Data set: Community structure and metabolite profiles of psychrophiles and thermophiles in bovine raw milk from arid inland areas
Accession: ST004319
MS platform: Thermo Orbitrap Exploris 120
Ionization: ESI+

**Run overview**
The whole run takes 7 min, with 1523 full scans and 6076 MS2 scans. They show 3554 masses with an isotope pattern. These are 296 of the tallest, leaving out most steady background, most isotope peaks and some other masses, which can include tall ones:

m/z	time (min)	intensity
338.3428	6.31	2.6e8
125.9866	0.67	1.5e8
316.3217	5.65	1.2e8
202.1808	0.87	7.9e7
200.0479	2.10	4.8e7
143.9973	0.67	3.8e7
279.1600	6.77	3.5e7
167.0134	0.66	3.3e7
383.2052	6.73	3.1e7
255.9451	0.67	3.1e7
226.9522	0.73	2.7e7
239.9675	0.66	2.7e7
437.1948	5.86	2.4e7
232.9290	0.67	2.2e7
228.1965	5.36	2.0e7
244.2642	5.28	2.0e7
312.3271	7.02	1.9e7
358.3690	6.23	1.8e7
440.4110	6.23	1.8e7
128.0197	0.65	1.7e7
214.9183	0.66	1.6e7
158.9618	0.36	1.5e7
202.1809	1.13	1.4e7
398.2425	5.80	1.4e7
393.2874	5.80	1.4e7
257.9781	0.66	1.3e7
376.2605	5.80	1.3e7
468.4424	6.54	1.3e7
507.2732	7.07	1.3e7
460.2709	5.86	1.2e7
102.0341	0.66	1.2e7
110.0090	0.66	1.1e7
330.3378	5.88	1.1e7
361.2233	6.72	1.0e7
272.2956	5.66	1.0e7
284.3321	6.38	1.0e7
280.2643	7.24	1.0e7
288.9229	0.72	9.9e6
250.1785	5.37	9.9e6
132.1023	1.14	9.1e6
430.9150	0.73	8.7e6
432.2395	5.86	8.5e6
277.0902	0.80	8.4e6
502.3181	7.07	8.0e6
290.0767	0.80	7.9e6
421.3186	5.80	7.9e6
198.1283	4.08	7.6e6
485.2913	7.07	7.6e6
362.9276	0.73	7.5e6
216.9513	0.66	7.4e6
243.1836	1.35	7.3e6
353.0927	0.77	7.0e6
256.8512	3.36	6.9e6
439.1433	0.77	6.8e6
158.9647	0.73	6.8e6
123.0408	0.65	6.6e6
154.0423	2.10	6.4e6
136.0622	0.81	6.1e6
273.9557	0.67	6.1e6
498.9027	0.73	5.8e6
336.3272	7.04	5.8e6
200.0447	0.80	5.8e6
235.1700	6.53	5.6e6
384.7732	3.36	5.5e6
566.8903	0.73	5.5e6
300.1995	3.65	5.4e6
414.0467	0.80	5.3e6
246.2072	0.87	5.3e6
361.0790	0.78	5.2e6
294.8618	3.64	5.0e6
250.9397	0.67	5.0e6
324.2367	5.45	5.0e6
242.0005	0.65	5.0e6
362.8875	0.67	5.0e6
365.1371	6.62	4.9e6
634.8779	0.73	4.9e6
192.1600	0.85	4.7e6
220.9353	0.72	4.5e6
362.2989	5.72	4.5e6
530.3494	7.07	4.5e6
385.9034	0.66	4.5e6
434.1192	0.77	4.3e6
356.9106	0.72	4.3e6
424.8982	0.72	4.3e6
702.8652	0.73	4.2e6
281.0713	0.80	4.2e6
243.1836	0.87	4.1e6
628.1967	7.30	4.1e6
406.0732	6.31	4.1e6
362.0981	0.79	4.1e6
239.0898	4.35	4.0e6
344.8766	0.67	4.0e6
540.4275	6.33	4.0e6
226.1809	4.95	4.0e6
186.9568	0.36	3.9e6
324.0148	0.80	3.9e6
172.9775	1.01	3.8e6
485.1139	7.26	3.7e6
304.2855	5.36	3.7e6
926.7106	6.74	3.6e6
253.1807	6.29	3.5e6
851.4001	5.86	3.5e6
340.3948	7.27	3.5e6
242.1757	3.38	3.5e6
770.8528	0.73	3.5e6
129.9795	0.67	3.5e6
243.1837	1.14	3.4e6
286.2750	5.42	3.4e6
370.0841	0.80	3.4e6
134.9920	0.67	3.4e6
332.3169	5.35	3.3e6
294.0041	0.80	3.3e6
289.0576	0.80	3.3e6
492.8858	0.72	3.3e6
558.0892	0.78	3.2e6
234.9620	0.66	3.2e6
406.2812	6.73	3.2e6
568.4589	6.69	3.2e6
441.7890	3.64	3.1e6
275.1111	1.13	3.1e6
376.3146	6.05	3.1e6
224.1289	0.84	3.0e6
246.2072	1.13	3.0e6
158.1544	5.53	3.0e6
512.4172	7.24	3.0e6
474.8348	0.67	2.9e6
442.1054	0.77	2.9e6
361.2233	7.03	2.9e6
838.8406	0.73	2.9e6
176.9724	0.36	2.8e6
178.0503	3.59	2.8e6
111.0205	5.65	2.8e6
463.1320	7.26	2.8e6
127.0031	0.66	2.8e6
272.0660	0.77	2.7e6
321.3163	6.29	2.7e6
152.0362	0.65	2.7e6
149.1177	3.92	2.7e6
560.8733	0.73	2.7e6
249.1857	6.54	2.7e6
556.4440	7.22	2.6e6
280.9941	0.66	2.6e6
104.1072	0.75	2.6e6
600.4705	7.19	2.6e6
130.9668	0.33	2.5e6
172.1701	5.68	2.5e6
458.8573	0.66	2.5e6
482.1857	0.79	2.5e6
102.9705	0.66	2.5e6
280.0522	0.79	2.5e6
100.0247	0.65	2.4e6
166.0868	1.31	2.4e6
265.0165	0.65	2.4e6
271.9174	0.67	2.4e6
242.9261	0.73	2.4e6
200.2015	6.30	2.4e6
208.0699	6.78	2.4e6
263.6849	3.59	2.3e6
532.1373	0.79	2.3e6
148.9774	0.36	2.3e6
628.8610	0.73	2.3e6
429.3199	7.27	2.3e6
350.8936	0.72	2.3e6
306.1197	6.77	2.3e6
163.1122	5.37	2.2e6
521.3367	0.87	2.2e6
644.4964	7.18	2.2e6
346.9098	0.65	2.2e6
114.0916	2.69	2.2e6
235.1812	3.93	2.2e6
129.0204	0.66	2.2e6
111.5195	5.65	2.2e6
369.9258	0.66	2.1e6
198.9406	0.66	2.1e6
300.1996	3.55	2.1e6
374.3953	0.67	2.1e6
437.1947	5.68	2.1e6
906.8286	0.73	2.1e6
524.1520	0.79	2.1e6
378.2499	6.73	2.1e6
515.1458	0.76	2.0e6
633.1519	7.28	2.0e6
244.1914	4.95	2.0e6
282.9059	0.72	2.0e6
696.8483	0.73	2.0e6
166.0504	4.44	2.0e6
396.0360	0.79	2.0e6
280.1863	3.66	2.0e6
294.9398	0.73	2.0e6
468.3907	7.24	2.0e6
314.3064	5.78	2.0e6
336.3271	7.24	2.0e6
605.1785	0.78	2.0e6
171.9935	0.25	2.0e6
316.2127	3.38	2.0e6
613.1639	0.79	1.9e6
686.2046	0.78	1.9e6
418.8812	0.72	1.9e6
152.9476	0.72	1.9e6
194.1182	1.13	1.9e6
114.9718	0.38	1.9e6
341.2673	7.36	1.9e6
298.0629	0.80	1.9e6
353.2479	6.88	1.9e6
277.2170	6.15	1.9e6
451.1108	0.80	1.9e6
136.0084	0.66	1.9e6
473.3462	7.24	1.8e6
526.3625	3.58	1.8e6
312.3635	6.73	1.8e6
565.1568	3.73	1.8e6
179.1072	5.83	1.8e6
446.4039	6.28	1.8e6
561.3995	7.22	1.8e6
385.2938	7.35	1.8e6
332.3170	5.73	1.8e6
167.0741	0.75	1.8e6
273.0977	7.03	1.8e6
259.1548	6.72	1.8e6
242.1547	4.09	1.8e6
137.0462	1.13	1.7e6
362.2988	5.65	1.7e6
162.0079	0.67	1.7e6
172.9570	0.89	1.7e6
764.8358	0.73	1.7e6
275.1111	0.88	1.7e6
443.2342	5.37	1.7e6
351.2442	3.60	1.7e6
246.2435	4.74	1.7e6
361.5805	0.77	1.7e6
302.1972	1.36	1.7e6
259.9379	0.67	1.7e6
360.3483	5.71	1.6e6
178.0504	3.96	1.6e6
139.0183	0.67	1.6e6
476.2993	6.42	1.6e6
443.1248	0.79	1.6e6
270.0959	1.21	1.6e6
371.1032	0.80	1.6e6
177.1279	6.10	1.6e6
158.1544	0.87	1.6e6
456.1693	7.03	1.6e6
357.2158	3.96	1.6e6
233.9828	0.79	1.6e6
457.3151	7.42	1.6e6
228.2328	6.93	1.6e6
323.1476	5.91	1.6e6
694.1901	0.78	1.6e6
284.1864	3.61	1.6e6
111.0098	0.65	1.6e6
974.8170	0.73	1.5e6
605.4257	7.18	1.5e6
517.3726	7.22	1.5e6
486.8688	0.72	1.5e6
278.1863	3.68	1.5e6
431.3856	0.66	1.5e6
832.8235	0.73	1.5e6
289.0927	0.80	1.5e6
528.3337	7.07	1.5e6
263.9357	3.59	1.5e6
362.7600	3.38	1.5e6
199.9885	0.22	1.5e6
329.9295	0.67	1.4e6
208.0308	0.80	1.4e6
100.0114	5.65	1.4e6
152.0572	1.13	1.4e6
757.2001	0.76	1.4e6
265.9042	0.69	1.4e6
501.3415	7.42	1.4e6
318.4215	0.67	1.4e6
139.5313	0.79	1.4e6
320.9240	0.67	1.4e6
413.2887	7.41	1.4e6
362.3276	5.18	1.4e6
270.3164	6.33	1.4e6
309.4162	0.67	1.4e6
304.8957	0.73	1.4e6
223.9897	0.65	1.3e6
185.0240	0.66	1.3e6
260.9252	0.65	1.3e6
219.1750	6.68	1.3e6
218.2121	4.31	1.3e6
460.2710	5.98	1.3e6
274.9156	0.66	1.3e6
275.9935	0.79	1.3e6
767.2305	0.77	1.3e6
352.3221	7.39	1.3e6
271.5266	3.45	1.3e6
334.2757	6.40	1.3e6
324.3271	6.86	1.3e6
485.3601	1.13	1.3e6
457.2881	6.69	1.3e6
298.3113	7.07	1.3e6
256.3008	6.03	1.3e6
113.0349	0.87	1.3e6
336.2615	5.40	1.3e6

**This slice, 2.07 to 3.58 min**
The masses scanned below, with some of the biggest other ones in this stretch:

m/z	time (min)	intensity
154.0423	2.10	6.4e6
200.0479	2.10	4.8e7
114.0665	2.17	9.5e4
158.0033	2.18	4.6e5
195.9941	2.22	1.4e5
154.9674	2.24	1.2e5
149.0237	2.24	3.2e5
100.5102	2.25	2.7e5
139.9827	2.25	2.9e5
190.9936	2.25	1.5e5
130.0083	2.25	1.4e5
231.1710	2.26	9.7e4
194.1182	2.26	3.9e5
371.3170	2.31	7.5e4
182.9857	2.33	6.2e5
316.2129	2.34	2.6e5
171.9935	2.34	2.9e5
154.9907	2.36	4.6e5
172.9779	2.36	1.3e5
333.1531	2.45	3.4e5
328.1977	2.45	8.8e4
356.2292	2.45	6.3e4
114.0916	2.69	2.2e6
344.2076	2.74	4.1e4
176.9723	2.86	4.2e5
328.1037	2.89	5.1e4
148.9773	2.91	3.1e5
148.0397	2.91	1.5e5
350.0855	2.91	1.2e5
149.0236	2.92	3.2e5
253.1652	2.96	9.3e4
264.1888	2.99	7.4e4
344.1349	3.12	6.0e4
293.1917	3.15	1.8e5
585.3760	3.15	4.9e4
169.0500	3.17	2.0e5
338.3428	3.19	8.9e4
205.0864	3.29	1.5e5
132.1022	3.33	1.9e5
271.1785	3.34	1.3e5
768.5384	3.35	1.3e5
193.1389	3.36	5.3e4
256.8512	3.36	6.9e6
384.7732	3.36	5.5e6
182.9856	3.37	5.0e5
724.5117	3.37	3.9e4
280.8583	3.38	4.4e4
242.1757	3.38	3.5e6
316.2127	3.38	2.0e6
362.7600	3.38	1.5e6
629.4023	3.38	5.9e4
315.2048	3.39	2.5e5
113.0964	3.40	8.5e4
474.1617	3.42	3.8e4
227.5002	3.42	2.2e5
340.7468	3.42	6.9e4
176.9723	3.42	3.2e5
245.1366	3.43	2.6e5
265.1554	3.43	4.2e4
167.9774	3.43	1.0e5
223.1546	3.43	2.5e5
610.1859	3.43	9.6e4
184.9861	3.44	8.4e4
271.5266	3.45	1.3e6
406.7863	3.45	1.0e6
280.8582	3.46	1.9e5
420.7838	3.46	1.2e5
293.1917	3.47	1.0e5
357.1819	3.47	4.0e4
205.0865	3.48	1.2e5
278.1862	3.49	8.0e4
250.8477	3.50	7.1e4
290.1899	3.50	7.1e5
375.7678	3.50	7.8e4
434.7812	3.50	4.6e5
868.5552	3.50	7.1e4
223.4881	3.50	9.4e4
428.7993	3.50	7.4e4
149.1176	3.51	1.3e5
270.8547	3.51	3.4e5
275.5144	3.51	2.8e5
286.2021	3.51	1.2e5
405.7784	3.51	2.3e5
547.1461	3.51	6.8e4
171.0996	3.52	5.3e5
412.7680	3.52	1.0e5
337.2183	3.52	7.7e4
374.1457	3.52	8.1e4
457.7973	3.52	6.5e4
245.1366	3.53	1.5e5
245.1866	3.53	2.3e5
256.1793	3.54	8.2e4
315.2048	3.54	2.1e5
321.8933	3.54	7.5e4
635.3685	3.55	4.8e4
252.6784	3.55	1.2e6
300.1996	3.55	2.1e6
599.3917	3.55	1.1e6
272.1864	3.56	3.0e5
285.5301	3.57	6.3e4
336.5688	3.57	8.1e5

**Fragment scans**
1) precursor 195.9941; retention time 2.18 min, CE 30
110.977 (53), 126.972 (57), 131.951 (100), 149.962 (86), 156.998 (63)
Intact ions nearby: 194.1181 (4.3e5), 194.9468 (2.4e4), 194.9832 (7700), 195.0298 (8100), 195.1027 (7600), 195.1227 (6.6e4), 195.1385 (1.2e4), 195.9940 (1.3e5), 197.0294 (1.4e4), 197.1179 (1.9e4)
Reads as inorganic or metal-containing ion.

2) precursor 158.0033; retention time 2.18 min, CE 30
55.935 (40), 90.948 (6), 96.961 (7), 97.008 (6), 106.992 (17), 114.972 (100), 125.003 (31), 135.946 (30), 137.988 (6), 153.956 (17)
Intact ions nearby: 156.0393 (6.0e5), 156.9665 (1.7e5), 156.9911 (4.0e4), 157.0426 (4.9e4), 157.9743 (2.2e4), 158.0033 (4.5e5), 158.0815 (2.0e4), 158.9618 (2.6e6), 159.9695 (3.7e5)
Reads as inorganic or metal-containing ion.

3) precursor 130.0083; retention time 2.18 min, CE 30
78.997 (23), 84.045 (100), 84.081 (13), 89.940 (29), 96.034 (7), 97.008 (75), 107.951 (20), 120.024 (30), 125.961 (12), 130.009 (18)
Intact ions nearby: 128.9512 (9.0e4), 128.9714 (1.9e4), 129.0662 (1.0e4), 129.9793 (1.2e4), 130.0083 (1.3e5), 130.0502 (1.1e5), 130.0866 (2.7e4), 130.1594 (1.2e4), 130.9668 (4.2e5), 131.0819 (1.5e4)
Likely aluminium adduct ion: AlC3H5NO3+. The spectrum may be mixed.

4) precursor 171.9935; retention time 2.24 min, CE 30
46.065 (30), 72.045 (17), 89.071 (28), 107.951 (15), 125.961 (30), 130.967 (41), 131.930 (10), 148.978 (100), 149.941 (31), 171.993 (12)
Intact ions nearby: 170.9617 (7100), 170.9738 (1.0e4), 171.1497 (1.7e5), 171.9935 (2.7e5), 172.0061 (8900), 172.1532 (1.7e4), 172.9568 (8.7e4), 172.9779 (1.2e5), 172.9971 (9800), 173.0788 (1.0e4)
Reads as inorganic or metal-containing ion.

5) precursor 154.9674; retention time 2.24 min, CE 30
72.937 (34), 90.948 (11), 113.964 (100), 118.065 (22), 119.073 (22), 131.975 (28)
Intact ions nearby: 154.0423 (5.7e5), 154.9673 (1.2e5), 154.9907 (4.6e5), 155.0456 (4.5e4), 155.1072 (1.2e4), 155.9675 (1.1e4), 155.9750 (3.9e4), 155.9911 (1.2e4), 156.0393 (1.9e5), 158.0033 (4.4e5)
Reads as inorganic or metal-containing ion. The spectrum may be mixed.

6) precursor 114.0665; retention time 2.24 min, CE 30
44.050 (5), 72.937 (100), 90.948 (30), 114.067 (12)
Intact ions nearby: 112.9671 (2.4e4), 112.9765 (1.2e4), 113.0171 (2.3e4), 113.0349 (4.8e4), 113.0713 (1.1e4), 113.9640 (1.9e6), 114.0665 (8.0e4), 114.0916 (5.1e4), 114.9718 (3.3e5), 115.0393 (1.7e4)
Ion formula probably C4H8N3O+. Much of the strong signal is not assigned to this ion. The spectrum may be mixed.

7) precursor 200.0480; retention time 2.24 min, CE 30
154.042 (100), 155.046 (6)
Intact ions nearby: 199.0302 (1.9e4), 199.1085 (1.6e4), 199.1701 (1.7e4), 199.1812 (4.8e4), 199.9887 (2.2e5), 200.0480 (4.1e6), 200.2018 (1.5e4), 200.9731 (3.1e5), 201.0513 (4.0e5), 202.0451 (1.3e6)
[M+H]+ of C9H10ClNO2, probably Fenclonine, NC(Cc1ccc(Cl)cc1)C(=O)O. Class: Carboxylic acids and derivatives.
Annotated peaks:
- 154.042 = C8H9ClN+ loss of CH2O2
Chance of each structure for C9H10ClNO2 [M+H]+:
- Fenclonine, NC(Cc1ccc(Cl)cc1)C(=O)O: 0.87
- other: 0.13

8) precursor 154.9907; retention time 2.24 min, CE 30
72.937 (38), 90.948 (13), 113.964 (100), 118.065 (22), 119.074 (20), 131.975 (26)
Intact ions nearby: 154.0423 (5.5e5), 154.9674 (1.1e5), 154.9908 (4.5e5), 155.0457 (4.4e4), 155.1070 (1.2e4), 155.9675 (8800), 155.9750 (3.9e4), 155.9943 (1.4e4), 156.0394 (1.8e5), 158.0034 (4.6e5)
Reads as inorganic or metal-containing ion.

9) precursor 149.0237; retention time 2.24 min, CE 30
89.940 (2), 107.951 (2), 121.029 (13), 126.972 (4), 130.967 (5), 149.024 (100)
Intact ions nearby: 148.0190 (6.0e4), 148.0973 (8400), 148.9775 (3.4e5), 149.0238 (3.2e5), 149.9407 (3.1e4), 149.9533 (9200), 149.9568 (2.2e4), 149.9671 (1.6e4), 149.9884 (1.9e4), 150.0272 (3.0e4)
Ion formula C8H5O3+; adduct and structure open. The spectrum may be mixed.

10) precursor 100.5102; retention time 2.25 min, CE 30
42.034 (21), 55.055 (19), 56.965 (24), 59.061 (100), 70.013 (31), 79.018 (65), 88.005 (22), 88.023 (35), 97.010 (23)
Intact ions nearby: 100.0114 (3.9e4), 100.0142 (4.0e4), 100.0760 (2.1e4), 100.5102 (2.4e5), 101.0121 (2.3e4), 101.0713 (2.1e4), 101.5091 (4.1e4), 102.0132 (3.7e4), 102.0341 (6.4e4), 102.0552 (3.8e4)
No confident formula. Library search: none.

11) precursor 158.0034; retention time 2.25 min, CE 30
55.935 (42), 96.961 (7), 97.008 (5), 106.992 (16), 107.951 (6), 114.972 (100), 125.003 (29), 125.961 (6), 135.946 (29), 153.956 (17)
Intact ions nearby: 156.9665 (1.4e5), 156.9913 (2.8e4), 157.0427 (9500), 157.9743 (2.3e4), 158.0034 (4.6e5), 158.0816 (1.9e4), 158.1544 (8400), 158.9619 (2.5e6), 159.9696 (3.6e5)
Reads as inorganic or metal-containing ion.

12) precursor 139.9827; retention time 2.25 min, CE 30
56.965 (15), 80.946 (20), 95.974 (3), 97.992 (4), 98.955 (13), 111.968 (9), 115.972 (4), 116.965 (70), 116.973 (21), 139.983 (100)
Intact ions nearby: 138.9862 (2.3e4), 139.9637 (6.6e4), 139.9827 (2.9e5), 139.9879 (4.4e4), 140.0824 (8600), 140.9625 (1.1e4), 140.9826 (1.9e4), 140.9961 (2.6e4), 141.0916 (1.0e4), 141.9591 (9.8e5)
Reads as inorganic or metal-containing ion.

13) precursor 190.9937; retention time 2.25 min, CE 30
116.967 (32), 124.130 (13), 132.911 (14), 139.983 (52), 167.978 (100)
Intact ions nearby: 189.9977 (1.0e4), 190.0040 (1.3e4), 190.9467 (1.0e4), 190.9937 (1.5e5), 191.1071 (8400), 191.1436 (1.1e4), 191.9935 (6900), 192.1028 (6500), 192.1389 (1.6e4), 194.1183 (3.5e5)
Reads as inorganic or metal-containing ion.

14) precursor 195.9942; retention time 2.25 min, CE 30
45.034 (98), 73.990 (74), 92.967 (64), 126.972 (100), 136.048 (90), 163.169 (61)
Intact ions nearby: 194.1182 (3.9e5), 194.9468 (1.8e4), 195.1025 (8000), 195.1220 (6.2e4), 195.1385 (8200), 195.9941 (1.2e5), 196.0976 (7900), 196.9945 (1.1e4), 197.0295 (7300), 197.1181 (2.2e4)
Reads as inorganic or metal-containing ion. A better scan would help confirm this.

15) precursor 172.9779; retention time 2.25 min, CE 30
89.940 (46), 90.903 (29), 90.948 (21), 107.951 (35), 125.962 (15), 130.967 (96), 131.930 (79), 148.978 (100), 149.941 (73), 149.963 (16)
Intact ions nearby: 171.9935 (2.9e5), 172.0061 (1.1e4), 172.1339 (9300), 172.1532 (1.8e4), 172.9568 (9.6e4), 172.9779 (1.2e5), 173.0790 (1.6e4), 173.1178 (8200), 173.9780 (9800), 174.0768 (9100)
Reads as inorganic or metal-containing ion. The spectrum may be mixed.

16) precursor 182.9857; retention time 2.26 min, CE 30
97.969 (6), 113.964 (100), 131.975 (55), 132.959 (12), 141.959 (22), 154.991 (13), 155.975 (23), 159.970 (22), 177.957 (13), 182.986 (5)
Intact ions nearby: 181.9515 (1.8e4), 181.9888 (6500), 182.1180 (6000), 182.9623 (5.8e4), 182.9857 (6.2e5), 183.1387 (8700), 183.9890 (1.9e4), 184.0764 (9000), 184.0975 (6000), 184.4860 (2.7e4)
Reads as inorganic or metal-containing ion.

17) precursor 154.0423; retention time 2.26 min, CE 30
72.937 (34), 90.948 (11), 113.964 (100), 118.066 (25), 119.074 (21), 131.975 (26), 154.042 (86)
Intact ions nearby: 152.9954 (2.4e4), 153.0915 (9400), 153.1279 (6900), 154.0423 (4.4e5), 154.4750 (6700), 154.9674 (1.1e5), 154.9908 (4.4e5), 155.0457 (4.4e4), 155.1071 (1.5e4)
Comes out with scan 7, which has this ion among its fragments, so it may be a piece broken off in the ion source. Going by this scan only: Ion formula C8H9ClN+; adduct and structure open. A better scan would help confirm this. Much of the strong signal is not assigned to this ion.

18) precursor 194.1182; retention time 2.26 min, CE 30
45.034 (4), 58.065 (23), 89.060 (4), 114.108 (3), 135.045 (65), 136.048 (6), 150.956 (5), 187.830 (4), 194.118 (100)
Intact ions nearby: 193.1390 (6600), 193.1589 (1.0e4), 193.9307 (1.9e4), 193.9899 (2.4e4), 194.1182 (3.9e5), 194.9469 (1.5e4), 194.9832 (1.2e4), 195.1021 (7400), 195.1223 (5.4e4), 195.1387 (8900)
Ion formula probably C11H16NO2+.
Annotated peaks:
- 45.034 = C2H5O+
- 58.065 = C3H8N+
- 135.045 = C8H7O2+ loss of C3H9N
- 194.118 = C11H16NO2+ (precursor)
Chance of each structure for C11H16NO2 [M]+:
- (3-carboxyphenyl)methyl-trimethylazanium, C[N+](C)(C)Cc1cccc(C(=O)O)c1: 0.47
- (4-carboxyphenyl)methyl-trimethylazanium, C[N+](C)(C)Cc1ccc(C(=O)O)cc1: 0.05
- other: 0.48

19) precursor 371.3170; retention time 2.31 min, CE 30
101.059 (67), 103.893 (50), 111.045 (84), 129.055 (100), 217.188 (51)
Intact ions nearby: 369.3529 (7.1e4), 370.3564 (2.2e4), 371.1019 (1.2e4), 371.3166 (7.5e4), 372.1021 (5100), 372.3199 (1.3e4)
Ion formula C22H43O4+; adduct and structure open.
Annotated peaks:
- 101.059 = C5H9O2+
- 111.045 = C6H7O2+
- 129.055 = C6H9O3+

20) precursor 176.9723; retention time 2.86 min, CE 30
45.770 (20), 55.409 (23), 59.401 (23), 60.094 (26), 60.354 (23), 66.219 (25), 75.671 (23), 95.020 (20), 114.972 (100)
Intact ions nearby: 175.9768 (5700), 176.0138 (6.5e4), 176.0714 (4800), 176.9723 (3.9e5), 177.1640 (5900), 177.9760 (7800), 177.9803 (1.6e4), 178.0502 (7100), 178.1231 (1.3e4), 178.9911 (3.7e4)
Reads as inorganic or metal-containing ion. A better scan would help confirm this.

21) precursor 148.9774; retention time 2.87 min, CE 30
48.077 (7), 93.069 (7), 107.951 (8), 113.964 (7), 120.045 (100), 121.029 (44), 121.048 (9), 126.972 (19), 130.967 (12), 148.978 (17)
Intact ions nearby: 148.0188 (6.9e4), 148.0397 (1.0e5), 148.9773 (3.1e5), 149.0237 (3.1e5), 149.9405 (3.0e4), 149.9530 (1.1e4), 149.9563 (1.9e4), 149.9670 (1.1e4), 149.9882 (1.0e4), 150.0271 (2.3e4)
Likely iron adduct ion: FeC3H6N2Na+. A better scan would help confirm this. The spectrum may be mixed.

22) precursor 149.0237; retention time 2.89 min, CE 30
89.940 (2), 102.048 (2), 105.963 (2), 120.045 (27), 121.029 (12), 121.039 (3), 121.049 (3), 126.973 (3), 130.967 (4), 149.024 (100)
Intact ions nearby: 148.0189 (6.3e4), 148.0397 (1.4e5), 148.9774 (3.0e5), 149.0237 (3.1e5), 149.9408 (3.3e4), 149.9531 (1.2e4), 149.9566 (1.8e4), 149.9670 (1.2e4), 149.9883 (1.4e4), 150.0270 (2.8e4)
Ion formula C8H5O3+; adduct and structure open. A better scan would help confirm this. The spectrum may be mixed.

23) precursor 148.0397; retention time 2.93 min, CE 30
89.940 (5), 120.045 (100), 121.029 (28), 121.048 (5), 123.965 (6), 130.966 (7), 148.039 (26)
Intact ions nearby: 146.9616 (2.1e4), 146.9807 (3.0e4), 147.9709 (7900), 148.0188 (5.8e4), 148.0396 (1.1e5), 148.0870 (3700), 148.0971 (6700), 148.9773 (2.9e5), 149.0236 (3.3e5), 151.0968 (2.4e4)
Ion formula C8H6NO2+; adduct and structure open.
Annotated peaks:
- 120.045 = C7H6NO+ loss of CO
- 121.029 = C7H5O2+ loss of HCN
- 148.039 = C8H6NO2+ (precursor)
Chance of each structure for C8H5NO2 [M+H]+:
- Isatin, O=C1C(O)=Nc2ccccc21: 0.16
- other: 0.84

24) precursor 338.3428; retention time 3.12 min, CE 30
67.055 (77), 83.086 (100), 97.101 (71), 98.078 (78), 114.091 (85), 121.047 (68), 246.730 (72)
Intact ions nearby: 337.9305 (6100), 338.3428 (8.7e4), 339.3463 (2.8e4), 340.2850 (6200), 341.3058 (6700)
Ion formula C22H44NO+; adduct and structure open.
Annotated peaks:
- 67.055 = C5H7+
- 83.086 = C6H11+
- 97.101 = C7H13+
- 114.091 = C6H12NO+

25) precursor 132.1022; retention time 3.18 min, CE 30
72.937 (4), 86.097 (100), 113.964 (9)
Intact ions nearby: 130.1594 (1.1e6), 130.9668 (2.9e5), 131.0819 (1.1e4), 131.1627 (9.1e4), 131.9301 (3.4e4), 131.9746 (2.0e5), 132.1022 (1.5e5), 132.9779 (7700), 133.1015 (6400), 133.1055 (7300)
C6H14NO2+; most likely C6H13NO2 as [M+H]+. No structure assigned. Class: Carboxylic acids and derivatives.
Annotated peaks:
- 86.097 = C5H12N+ loss of CH2O2
Chance of each structure for C6H13NO2 [M+H]+:
- Leucine, CC(C)CC(N)C(=O)O: 0.48
- Isoleucine, CCC(C)C(N)C(=O)O: 0.06
- other: 0.46

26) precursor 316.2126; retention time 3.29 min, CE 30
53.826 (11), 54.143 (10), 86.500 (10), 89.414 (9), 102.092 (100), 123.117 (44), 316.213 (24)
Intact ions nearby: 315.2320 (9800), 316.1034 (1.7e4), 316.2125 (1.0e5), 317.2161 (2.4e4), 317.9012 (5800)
Ion formula probably C16H30NO5+.
Annotated peaks:
- 102.092 = C5H12NO+
- 123.117 = C9H15+
- 316.213 = C16H30NO5+ (precursor)

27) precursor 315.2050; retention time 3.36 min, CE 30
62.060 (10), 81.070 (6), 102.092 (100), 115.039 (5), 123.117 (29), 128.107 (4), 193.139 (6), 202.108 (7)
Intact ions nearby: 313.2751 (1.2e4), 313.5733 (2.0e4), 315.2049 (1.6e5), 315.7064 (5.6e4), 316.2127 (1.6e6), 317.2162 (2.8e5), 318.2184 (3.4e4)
Fragments with one fitting formula: 123.117 C9H15+, 115.039 C5H7O3+, 102.092 C5H12NO+, 81.070 C6H9+, 62.060 C2H8NO+. No confident formula. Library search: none.

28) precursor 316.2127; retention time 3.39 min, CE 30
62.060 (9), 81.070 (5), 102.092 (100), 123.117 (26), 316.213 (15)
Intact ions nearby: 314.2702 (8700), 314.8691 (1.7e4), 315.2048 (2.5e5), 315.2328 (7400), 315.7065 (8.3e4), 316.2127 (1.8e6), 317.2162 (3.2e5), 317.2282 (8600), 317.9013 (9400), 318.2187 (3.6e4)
C16H30NO5+; most likely C16H29NO5 as [M+H]+. No structure assigned. Class: Fatty Acyls.
Annotated peaks:
- 62.060 = C2H8NO+
- 81.070 = C6H9+
- 102.092 = C5H12NO+
- 123.117 = C9H15+
- 316.213 = C16H30NO5+ (precursor)
Chance of each structure for C16H29NO5 [M+H]+:
- COC(=O)CCC(=O)OCCN1C(C)(C)CC(O)CC1(C)C: 0.11
- CC1(C)CC(OC(=O)CCCC(=O)O)CC(C)(C)N1CCO (in silico): 0.03
- COC(=O)CCC(=O)OC1CC(C)(C)N(CCO)C(C)(C)C1 (in silico): 0.03
- other: 0.83

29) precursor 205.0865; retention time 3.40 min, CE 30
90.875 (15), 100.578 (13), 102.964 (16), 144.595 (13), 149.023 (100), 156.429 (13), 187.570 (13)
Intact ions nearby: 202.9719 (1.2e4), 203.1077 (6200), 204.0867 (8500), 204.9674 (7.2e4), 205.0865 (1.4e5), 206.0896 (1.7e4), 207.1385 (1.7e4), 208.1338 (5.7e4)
Ion formula C12H13O3+; adduct and structure open.
Annotated peaks:
- 149.023 = C8H5O3+ loss of C4H8
Chance of each structure for C12H14O4 [M+H-H2O]+:
- Monobutyl phthalate, CCCCOC(=O)c1ccccc1C(=O)O: 0.14
- other: 0.86

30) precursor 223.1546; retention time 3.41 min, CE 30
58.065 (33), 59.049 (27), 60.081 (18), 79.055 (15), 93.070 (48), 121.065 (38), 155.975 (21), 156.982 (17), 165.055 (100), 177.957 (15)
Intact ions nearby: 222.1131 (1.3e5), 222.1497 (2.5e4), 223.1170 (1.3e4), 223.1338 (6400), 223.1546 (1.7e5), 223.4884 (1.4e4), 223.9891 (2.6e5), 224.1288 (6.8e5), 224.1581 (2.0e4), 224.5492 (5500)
Ion formula probably C10H23O5+. Much of the strong signal is not assigned to this ion.

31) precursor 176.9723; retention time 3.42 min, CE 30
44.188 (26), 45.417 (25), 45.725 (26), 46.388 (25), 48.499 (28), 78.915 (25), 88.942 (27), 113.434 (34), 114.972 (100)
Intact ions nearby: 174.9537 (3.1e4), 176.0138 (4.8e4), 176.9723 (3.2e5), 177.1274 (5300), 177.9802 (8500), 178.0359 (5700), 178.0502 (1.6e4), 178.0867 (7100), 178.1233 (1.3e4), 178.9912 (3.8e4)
Reads as inorganic or metal-containing ion. A better scan would help confirm this.

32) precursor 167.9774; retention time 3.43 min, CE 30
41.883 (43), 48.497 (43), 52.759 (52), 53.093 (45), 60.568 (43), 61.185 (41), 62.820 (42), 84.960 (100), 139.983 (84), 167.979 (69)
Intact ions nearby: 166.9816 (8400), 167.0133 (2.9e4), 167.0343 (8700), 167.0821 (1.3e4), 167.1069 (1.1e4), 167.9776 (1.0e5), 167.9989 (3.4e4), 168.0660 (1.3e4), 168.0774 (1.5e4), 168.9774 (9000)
Reads as inorganic or metal-containing ion. A better scan would help confirm this.

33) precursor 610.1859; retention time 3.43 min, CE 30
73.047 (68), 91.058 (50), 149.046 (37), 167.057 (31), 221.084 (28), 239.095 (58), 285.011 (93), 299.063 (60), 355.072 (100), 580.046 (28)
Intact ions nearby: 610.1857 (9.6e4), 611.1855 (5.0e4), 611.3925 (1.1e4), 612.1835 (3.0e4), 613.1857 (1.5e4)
Reads as siloxane background ion.

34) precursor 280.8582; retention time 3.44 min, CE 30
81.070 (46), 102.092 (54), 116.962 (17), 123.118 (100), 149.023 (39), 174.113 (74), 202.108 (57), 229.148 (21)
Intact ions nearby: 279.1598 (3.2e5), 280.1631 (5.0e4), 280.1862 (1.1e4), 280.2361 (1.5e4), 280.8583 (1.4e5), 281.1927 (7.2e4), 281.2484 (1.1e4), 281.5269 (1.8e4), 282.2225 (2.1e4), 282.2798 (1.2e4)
No confident formula. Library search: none. The spectrum may be mixed.

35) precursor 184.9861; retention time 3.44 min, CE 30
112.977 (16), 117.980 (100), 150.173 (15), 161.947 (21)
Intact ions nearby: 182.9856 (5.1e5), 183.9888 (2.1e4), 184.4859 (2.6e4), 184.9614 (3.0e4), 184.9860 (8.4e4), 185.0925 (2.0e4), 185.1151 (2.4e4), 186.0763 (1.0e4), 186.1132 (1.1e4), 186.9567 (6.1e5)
Reads as inorganic or metal-containing ion. The spectrum may be mixed.

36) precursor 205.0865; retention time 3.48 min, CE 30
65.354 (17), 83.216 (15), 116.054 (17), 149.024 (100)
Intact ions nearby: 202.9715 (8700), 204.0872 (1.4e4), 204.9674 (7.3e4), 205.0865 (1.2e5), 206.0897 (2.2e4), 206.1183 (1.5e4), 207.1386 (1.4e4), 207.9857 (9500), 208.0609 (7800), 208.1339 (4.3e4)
Ion formula C12H13O3+; adduct and structure open. A better scan would help confirm this.
Annotated peaks:
- 149.024 = C8H5O3+ loss of C4H8
Chance of each structure for C12H14O4 [M+H-H2O]+:
- Monobutyl phthalate, CCCCOC(=O)c1ccccc1C(=O)O: 0.11
- other: 0.89

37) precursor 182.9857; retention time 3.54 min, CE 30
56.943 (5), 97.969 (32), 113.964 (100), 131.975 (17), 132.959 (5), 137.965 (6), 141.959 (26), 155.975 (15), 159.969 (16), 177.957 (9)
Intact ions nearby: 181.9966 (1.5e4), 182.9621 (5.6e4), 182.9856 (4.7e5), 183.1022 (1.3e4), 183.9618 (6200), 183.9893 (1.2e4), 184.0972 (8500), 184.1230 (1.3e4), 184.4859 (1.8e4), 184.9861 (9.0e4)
Reads as inorganic or metal-containing ion.

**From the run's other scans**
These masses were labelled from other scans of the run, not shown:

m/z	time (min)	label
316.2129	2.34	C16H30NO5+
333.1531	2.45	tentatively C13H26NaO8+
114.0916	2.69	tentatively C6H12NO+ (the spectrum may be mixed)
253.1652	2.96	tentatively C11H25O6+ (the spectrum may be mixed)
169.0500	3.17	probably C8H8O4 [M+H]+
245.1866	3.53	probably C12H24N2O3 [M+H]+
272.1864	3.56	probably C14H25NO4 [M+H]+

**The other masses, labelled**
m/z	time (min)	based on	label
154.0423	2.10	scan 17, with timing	C8H9ClN+, probably an in-source fragment of the molecule that gives 200.0479 (likely Fenclonine), often an added standard
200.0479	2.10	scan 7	likely Fenclonine, C9H10ClNO2 [M+H]+, often an added standard
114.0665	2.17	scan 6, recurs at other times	tentatively C4H8N3O+ (the spectrum may be mixed) (perhaps background, or a peak's tail)
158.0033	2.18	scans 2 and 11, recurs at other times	probably an inorganic or metal-containing ion (perhaps background, or a peak's tail)
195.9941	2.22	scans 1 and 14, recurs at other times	probably an inorganic or metal-containing ion (perhaps background, or a peak's tail)
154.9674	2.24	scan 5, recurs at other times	probably an inorganic or metal-containing ion (perhaps background, or a peak's tail)
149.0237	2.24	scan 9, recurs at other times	probably C8H5O3+ (the spectrum may be mixed) (perhaps background, or a peak's tail)
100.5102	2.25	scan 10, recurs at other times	not assigned (perhaps background, or a peak's tail)
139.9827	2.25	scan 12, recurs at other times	probably an inorganic or metal-containing ion (perhaps background, or a peak's tail)
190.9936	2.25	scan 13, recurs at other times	probably an inorganic or metal-containing ion (perhaps background, or a peak's tail)
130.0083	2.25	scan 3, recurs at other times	probably an aluminium adduct ion (perhaps background, or a peak's tail)
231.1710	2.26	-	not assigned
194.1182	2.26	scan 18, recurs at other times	tentatively C11H16NO2+ (perhaps background, or a peak's tail)
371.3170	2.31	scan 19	C22H43O4+
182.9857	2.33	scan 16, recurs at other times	probably an inorganic or metal-containing ion (perhaps background, or a peak's tail)
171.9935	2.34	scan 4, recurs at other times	probably an inorganic or metal-containing ion (perhaps background, or a peak's tail)
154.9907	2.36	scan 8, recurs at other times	probably an inorganic or metal-containing ion (perhaps background, or a peak's tail)
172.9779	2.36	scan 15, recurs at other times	probably an inorganic or metal-containing ion (perhaps background, or a peak's tail)
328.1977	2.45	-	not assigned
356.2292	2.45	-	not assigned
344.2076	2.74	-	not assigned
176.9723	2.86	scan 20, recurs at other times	probably an inorganic or metal-containing ion (perhaps background, or a peak's tail)
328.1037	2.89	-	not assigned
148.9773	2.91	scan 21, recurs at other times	probably an iron adduct ion (perhaps background, or a peak's tail)
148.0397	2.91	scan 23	C8H6NO2+
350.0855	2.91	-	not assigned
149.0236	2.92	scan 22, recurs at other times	probably C8H5O3+ (the spectrum may be mixed) (perhaps background, or a peak's tail)
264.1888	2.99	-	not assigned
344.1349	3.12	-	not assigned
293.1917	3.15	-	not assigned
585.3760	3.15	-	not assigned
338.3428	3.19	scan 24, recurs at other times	C22H44NO+ (perhaps background, or a peak's tail)
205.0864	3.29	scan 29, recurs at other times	C12H13O3+ (perhaps background, or a peak's tail)
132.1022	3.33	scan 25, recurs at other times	probably C6H13NO2 [M+H]+ (perhaps background, or a peak's tail)
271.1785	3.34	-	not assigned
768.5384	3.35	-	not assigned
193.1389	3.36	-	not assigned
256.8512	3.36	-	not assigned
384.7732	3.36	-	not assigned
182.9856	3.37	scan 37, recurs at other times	probably an inorganic or metal-containing ion (perhaps background, or a peak's tail)
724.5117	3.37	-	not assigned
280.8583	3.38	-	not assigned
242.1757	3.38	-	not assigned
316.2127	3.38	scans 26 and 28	probably C16H29NO5 [M+H]+
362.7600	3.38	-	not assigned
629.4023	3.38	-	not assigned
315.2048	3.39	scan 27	not assigned
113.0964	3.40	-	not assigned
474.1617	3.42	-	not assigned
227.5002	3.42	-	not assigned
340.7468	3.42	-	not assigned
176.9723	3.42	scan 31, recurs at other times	probably an inorganic or metal-containing ion (perhaps background, or a peak's tail)
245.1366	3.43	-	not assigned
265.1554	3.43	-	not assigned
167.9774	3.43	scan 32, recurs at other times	probably an inorganic or metal-containing ion (perhaps background, or a peak's tail)
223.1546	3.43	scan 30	tentatively C10H23O5+ (the spectrum may be mixed)
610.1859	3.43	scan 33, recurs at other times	probably a siloxane background ion (perhaps background, or a peak's tail)
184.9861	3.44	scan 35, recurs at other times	probably an inorganic or metal-containing ion (perhaps background, or a peak's tail)
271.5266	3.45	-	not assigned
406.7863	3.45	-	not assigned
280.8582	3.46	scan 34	not assigned
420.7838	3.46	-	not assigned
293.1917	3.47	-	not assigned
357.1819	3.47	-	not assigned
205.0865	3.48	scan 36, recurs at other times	probably C12H13O3+ (perhaps background, or a peak's tail)
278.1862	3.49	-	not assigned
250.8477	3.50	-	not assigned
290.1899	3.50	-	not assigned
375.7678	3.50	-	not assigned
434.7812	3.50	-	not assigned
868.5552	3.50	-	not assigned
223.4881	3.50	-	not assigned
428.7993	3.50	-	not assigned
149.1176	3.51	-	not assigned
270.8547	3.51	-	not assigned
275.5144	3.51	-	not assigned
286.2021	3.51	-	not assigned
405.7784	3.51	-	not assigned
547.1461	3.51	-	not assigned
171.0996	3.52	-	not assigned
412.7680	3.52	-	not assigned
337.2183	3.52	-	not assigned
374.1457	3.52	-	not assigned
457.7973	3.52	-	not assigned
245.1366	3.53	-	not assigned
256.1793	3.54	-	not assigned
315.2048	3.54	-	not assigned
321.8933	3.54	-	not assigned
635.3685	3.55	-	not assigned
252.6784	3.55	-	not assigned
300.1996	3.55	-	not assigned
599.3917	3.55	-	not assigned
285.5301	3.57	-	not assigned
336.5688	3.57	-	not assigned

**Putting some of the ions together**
- At 2.10 min, 2 masses probably come from one molecule, likely Fenclonine (C9H10ClNO2), often an added standard: 200.0479 [M+H]+ and 154.0423 fragment.